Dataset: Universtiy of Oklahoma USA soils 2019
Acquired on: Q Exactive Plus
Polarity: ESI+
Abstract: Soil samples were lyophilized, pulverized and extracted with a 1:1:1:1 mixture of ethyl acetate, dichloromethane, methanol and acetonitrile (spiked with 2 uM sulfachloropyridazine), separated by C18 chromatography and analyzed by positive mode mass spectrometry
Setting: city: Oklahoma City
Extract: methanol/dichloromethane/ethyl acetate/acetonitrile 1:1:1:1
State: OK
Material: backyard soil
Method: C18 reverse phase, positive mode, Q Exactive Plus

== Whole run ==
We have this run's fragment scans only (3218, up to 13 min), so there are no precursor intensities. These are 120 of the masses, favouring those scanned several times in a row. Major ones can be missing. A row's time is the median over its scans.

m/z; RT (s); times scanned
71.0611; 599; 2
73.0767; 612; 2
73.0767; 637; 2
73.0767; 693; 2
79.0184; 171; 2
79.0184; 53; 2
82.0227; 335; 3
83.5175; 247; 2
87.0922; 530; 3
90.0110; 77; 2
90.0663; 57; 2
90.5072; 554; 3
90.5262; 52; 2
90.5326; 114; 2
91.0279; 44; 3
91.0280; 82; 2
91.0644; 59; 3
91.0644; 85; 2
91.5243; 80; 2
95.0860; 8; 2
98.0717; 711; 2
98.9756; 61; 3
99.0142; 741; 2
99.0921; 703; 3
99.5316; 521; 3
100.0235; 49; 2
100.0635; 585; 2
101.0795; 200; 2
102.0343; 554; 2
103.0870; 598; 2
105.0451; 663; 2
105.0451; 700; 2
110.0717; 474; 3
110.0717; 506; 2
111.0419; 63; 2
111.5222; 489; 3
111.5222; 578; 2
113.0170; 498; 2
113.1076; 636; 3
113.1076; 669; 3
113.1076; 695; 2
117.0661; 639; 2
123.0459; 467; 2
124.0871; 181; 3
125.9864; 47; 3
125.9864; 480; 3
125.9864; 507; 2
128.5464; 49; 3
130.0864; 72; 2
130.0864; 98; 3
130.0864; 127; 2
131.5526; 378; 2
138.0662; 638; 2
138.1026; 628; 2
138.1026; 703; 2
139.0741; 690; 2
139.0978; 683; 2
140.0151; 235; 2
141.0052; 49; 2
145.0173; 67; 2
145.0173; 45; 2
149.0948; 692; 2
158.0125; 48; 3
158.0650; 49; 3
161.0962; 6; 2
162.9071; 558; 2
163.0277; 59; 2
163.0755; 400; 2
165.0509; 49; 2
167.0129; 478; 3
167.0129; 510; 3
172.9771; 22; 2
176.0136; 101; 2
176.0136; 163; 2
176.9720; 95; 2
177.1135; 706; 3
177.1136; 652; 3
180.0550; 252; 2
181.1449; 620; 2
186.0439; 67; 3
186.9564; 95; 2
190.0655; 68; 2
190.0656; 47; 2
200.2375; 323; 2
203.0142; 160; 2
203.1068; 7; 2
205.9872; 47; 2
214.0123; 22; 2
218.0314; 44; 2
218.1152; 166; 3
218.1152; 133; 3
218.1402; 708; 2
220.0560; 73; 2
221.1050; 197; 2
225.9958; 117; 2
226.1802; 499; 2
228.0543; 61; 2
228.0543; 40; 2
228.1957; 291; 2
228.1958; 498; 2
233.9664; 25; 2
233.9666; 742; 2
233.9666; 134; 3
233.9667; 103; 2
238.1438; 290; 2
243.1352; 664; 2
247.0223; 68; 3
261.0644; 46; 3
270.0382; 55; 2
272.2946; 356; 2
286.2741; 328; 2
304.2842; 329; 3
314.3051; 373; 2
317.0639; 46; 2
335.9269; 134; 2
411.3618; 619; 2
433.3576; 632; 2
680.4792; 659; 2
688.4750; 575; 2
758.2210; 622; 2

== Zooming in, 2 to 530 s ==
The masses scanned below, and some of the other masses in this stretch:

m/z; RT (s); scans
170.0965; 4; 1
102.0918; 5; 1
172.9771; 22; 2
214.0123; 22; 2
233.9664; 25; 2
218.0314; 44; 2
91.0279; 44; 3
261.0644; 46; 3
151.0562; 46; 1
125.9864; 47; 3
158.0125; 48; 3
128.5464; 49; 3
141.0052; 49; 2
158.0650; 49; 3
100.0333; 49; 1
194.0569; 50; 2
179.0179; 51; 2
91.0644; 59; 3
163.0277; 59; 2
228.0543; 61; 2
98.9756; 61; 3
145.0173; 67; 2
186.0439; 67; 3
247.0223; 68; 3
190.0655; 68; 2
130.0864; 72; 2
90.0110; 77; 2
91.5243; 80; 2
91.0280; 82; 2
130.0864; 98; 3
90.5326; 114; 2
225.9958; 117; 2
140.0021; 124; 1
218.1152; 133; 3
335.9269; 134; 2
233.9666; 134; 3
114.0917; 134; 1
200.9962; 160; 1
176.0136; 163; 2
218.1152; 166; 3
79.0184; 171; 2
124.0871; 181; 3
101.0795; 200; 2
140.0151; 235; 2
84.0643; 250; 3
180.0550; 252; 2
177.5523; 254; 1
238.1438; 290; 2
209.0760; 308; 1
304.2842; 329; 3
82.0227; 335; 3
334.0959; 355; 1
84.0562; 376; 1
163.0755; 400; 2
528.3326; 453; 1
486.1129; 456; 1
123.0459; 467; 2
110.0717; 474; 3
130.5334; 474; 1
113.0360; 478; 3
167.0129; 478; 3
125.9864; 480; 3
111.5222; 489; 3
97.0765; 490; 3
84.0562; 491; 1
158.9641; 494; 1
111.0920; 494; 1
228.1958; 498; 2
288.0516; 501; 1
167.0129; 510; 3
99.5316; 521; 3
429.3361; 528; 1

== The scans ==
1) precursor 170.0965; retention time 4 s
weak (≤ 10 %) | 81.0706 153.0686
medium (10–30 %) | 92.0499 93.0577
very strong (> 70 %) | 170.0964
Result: The ion is C12H12N+. Likely class: Benzene and substituted derivatives.
Fragment ions: m/z 170.0964 C12H12N+ precursor | m/z 93.0577 C6H7N+• | m/z 92.0499 C6H6N+ (loss of C6H6) | m/z 81.0706 C6H9+ (loss of C6H3N)

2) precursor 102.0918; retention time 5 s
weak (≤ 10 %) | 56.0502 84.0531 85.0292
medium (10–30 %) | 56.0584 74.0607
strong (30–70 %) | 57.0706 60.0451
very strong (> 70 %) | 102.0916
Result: The ion is C5H12NO+.
Fragment ions: m/z 102.0916 C5H12NO+ precursor | m/z 74.0607 C3H8NO+ (loss of C2H4) | m/z 60.0451 C2H6NO+ (loss of C3H6) | m/z 57.0706 C4H9+ (loss of CH3NO) | m/z 56.0502 C3H6N+ (loss of C2H6O)

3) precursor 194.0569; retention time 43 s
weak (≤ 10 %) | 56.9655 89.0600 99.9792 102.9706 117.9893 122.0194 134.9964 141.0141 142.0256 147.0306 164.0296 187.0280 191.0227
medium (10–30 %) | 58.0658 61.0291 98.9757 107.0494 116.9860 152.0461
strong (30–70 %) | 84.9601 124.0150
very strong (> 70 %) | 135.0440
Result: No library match. No confident formula. Losses from the precursor: C2H2O to 152.0461. Low-mass fragments fit 61.0291 C2H5O2+, 58.0658 C3H8N+.

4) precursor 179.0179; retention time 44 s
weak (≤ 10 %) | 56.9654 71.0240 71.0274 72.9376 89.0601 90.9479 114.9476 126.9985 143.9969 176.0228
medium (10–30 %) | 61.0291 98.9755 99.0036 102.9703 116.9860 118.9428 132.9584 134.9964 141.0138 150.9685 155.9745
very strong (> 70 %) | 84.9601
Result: Reads as inorganic or metal-containing ion.

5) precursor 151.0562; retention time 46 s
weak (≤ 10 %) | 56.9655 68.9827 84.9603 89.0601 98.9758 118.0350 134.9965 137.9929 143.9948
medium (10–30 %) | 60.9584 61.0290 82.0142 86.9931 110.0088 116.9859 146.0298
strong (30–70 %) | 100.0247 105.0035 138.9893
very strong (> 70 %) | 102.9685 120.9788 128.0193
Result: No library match. No confident formula. Low-mass fragments fit 61.0290 C2H5O2+.

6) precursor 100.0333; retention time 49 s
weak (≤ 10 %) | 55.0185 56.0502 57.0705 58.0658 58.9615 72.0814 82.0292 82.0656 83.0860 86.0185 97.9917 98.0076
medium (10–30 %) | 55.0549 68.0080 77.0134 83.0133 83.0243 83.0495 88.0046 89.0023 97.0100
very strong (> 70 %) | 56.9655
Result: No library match. No confident formula. Losses from the precursor: CH4O to 68.0080. Low-mass fragments fit 55.0549 C4H7+.

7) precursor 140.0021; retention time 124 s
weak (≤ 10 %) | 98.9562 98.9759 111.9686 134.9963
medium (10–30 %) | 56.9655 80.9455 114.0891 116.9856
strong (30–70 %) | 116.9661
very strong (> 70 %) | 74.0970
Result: Reads as inorganic or metal-containing ion.

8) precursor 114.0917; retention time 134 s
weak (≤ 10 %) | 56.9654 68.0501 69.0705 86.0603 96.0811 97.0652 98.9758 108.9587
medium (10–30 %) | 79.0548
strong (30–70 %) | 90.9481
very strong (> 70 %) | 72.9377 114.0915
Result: C6H12NO+; most likely C6H11NO as [M+H]+. No structure assigned.

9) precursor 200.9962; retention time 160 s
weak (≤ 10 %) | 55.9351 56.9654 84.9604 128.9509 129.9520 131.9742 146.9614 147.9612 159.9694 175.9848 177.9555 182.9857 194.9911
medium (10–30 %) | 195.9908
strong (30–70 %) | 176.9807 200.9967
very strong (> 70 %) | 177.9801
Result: Reads as inorganic or metal-containing ion.

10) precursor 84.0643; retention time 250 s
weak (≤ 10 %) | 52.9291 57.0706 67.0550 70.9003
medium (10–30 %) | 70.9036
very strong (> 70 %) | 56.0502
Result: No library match. No confident formula.

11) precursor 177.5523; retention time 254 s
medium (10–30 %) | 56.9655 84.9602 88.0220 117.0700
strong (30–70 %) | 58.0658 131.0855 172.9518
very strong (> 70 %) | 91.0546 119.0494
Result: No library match. No confident formula.

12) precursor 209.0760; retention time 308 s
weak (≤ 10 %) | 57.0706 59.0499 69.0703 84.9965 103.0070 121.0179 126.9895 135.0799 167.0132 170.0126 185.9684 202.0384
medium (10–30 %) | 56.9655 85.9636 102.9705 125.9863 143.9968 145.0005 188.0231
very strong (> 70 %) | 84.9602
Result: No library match. No confident formula. Low-mass fragments fit 57.0706 C4H9+.

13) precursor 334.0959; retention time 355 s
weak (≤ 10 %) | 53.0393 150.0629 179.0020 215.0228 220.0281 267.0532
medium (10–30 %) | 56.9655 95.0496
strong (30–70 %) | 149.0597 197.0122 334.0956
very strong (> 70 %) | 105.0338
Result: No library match. Ranked ion formulas (unconfirmed): C16H17ClN3O3+ 0.53; C13H20NO7S+ 0.43. If right, neutral C16H16ClN3O3, [M+H]+. If C16H17ClN3O3+: peaks explained: 267.0532 C12H12ClN2O3+, 220.0281 C10H7ClN3O+, 215.0228 C8H8ClN2O3+, 197.0122 C8H6ClN2O2+, 179.0020 C8H4ClN2O+, 149.0597 C9H9O2+, 105.0338 C7H5O+, 95.0496 C6H7O+, 53.0393 C4H5+.

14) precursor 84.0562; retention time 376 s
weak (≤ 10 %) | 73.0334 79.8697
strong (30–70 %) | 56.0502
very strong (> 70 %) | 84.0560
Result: Best ion formula, uncertain: C3H6N3+. This scan alone may not settle the call.

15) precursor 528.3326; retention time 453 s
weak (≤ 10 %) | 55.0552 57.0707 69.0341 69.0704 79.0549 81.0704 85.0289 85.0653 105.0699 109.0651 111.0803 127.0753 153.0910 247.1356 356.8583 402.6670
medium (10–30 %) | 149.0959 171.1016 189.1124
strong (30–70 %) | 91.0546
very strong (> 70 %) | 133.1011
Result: Best ion formula, uncertain: C31H46NO6+.
Fragment ions: m/z 189.1124 C9H17O4+ | m/z 171.1016 C9H15O3+ | m/z 153.0910 C9H13O2+ | m/z 149.0959 C10H13O+ | m/z 133.1011 C10H13+ | m/z 127.0753 C7H11O2+ | m/z 111.0803 C7H11O+ | m/z 105.0699 C8H9+ | m/z 91.0546 C7H7+ | m/z 85.0653 C5H9O+ | m/z 85.0289 C4H5O2+ | m/z 81.0704 C6H9+ | m/z 69.0341 C4H5O+ | m/z 57.0707 C4H9+

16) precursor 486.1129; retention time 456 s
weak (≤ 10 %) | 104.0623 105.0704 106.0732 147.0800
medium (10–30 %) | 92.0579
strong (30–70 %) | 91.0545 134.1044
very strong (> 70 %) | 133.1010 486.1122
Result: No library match. No confident formula. Low-mass fragments fit 133.1010 C10H13+, 105.0704 C8H9+, 91.0545 C7H7+. Possible markers: 91.0545 (benzyl or tropylium).

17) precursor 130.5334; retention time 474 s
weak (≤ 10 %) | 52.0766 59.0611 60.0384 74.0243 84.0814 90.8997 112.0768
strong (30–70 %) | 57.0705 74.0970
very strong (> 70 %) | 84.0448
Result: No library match. No confident formula.

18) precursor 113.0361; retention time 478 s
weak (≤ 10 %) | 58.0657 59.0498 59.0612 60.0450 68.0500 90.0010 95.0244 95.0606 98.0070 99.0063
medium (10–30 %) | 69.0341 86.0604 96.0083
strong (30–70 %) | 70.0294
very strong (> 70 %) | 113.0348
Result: Tentatively Uracil, O=c1cc[nH]c(=O)[nH]1 (C4H4N2O2, [M+H]+).
Structure candidates for C4H4N2O2 [M+H]+, most likely first: Uracil, O=c1cc[nH]c(=O)[nH]1 0.52 | not listed 0.48
Fragment ions: m/z 113.0348 C4H5N2O2+ precursor | m/z 96.0083 C4H2NO2+ (loss of NH3) | m/z 95.0244 C4H3N2O+ (loss of H2O) | m/z 70.0294 C3H4NO+ (loss of HNCO)

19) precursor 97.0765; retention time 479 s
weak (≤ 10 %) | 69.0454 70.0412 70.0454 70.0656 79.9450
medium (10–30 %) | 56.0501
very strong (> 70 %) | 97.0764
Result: Best ion formula, uncertain: C5H9N2+. This scan alone may not settle the call.
Fragment ions: m/z 97.0764 C5H9N2+ precursor | m/z 70.0656 C4H8N+ (loss of HCN) | m/z 69.0454 C3H5N2+ (loss of C2H4) | m/z 56.0501 C3H6N+ (loss of C2H3N)

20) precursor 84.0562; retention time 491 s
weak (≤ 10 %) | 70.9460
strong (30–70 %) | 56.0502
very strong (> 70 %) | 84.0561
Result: Best ion formula, uncertain: C3H6N3+. This scan alone may not settle the call.

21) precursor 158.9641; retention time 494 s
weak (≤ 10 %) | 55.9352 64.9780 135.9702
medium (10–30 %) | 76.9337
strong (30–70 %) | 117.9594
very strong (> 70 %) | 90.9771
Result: Reads as salt cluster ion.

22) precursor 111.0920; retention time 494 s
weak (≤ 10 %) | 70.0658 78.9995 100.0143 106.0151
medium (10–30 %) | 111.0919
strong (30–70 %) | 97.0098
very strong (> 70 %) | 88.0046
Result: Best ion formula, uncertain: C6H11N2+. This spectrum alone may not be enough to confirm it. Much of the strong signal is not assigned to this ion.

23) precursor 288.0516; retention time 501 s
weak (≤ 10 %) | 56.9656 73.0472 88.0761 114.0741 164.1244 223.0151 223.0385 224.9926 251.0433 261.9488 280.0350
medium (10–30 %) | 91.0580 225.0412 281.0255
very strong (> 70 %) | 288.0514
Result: Reads as magnesium adduct ion (MgC10H16O6S+).

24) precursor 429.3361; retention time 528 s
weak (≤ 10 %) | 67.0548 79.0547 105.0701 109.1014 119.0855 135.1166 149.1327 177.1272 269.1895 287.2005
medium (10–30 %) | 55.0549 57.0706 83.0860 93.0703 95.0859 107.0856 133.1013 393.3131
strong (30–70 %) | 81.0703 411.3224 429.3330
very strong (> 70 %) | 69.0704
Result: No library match. No confident formula. Low-mass fragments fit 135.1166 C10H15+, 133.1013 C10H13+, 109.1014 C8H13+, 107.0856 C8H11+, 105.0701 C8H9+, 95.0859 C7H11+, 93.0703 C7H9+, 83.0860 C6H11+, 81.0703 C6H9+, 79.0547 C6H7+, 69.0704 C5H9+, 67.0548 C5H7+, 57.0706 C4H9+, 55.0549 C4H7+.

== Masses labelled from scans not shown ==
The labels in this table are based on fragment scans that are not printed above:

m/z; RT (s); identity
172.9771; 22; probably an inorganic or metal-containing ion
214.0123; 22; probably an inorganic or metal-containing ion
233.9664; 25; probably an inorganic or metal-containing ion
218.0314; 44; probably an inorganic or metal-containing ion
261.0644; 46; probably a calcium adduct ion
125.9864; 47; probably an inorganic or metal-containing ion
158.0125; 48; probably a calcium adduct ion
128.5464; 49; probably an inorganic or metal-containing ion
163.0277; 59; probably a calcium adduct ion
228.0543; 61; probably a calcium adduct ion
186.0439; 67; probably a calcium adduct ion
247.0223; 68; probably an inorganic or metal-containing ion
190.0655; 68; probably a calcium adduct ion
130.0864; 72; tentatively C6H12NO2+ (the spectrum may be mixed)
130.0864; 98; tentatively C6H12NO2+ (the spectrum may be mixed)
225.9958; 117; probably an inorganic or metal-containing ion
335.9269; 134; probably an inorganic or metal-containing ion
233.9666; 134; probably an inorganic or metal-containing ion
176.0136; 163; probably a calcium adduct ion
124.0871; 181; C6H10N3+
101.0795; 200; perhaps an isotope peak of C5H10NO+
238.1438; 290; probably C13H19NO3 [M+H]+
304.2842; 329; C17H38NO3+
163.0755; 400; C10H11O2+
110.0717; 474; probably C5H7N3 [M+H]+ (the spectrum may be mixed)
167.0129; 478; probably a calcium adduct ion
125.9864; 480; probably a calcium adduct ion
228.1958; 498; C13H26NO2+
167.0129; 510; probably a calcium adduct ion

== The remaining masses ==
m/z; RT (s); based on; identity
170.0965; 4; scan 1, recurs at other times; C12H12N+ (perhaps background, or a peak's tail)
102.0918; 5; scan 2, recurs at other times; C5H12NO+ (perhaps background, or a peak's tail)
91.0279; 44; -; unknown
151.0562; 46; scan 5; unknown
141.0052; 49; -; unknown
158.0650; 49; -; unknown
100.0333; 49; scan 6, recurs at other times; unknown (perhaps background, or a peak's tail)
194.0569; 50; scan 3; unknown
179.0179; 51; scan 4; probably an inorganic or metal-containing ion
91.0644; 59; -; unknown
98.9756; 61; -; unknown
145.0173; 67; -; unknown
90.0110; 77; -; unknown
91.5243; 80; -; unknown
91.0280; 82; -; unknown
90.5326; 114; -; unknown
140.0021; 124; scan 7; probably an inorganic or metal-containing ion
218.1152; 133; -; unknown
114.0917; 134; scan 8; probably C6H11NO [M+H]+
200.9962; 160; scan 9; probably an inorganic or metal-containing ion
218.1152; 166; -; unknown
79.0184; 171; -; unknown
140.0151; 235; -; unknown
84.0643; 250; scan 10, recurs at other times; unknown (perhaps background, or a peak's tail)
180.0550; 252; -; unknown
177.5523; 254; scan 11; unknown
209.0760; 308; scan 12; unknown
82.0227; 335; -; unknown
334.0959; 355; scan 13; unknown
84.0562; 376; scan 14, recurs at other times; tentatively C3H6N3+ (perhaps background, or a peak's tail)
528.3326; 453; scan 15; tentatively C31H46NO6+
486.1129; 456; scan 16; unknown
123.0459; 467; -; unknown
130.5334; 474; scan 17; unknown
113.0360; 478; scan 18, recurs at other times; tentatively Uracil, C4H4N2O2 [M+H]+ (perhaps background, or a peak's tail)
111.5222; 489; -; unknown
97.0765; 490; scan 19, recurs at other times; tentatively C5H9N2+ (perhaps background, or a peak's tail)
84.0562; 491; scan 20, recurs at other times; tentatively C3H6N3+ (perhaps background, or a peak's tail)
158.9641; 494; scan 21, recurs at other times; probably a salt cluster ion (perhaps background, or a peak's tail)
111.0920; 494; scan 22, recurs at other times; tentatively C6H11N2+ (the spectrum may be mixed) (perhaps background, or a peak's tail)
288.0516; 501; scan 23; probably a magnesium adduct ion
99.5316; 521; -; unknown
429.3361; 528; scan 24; unknown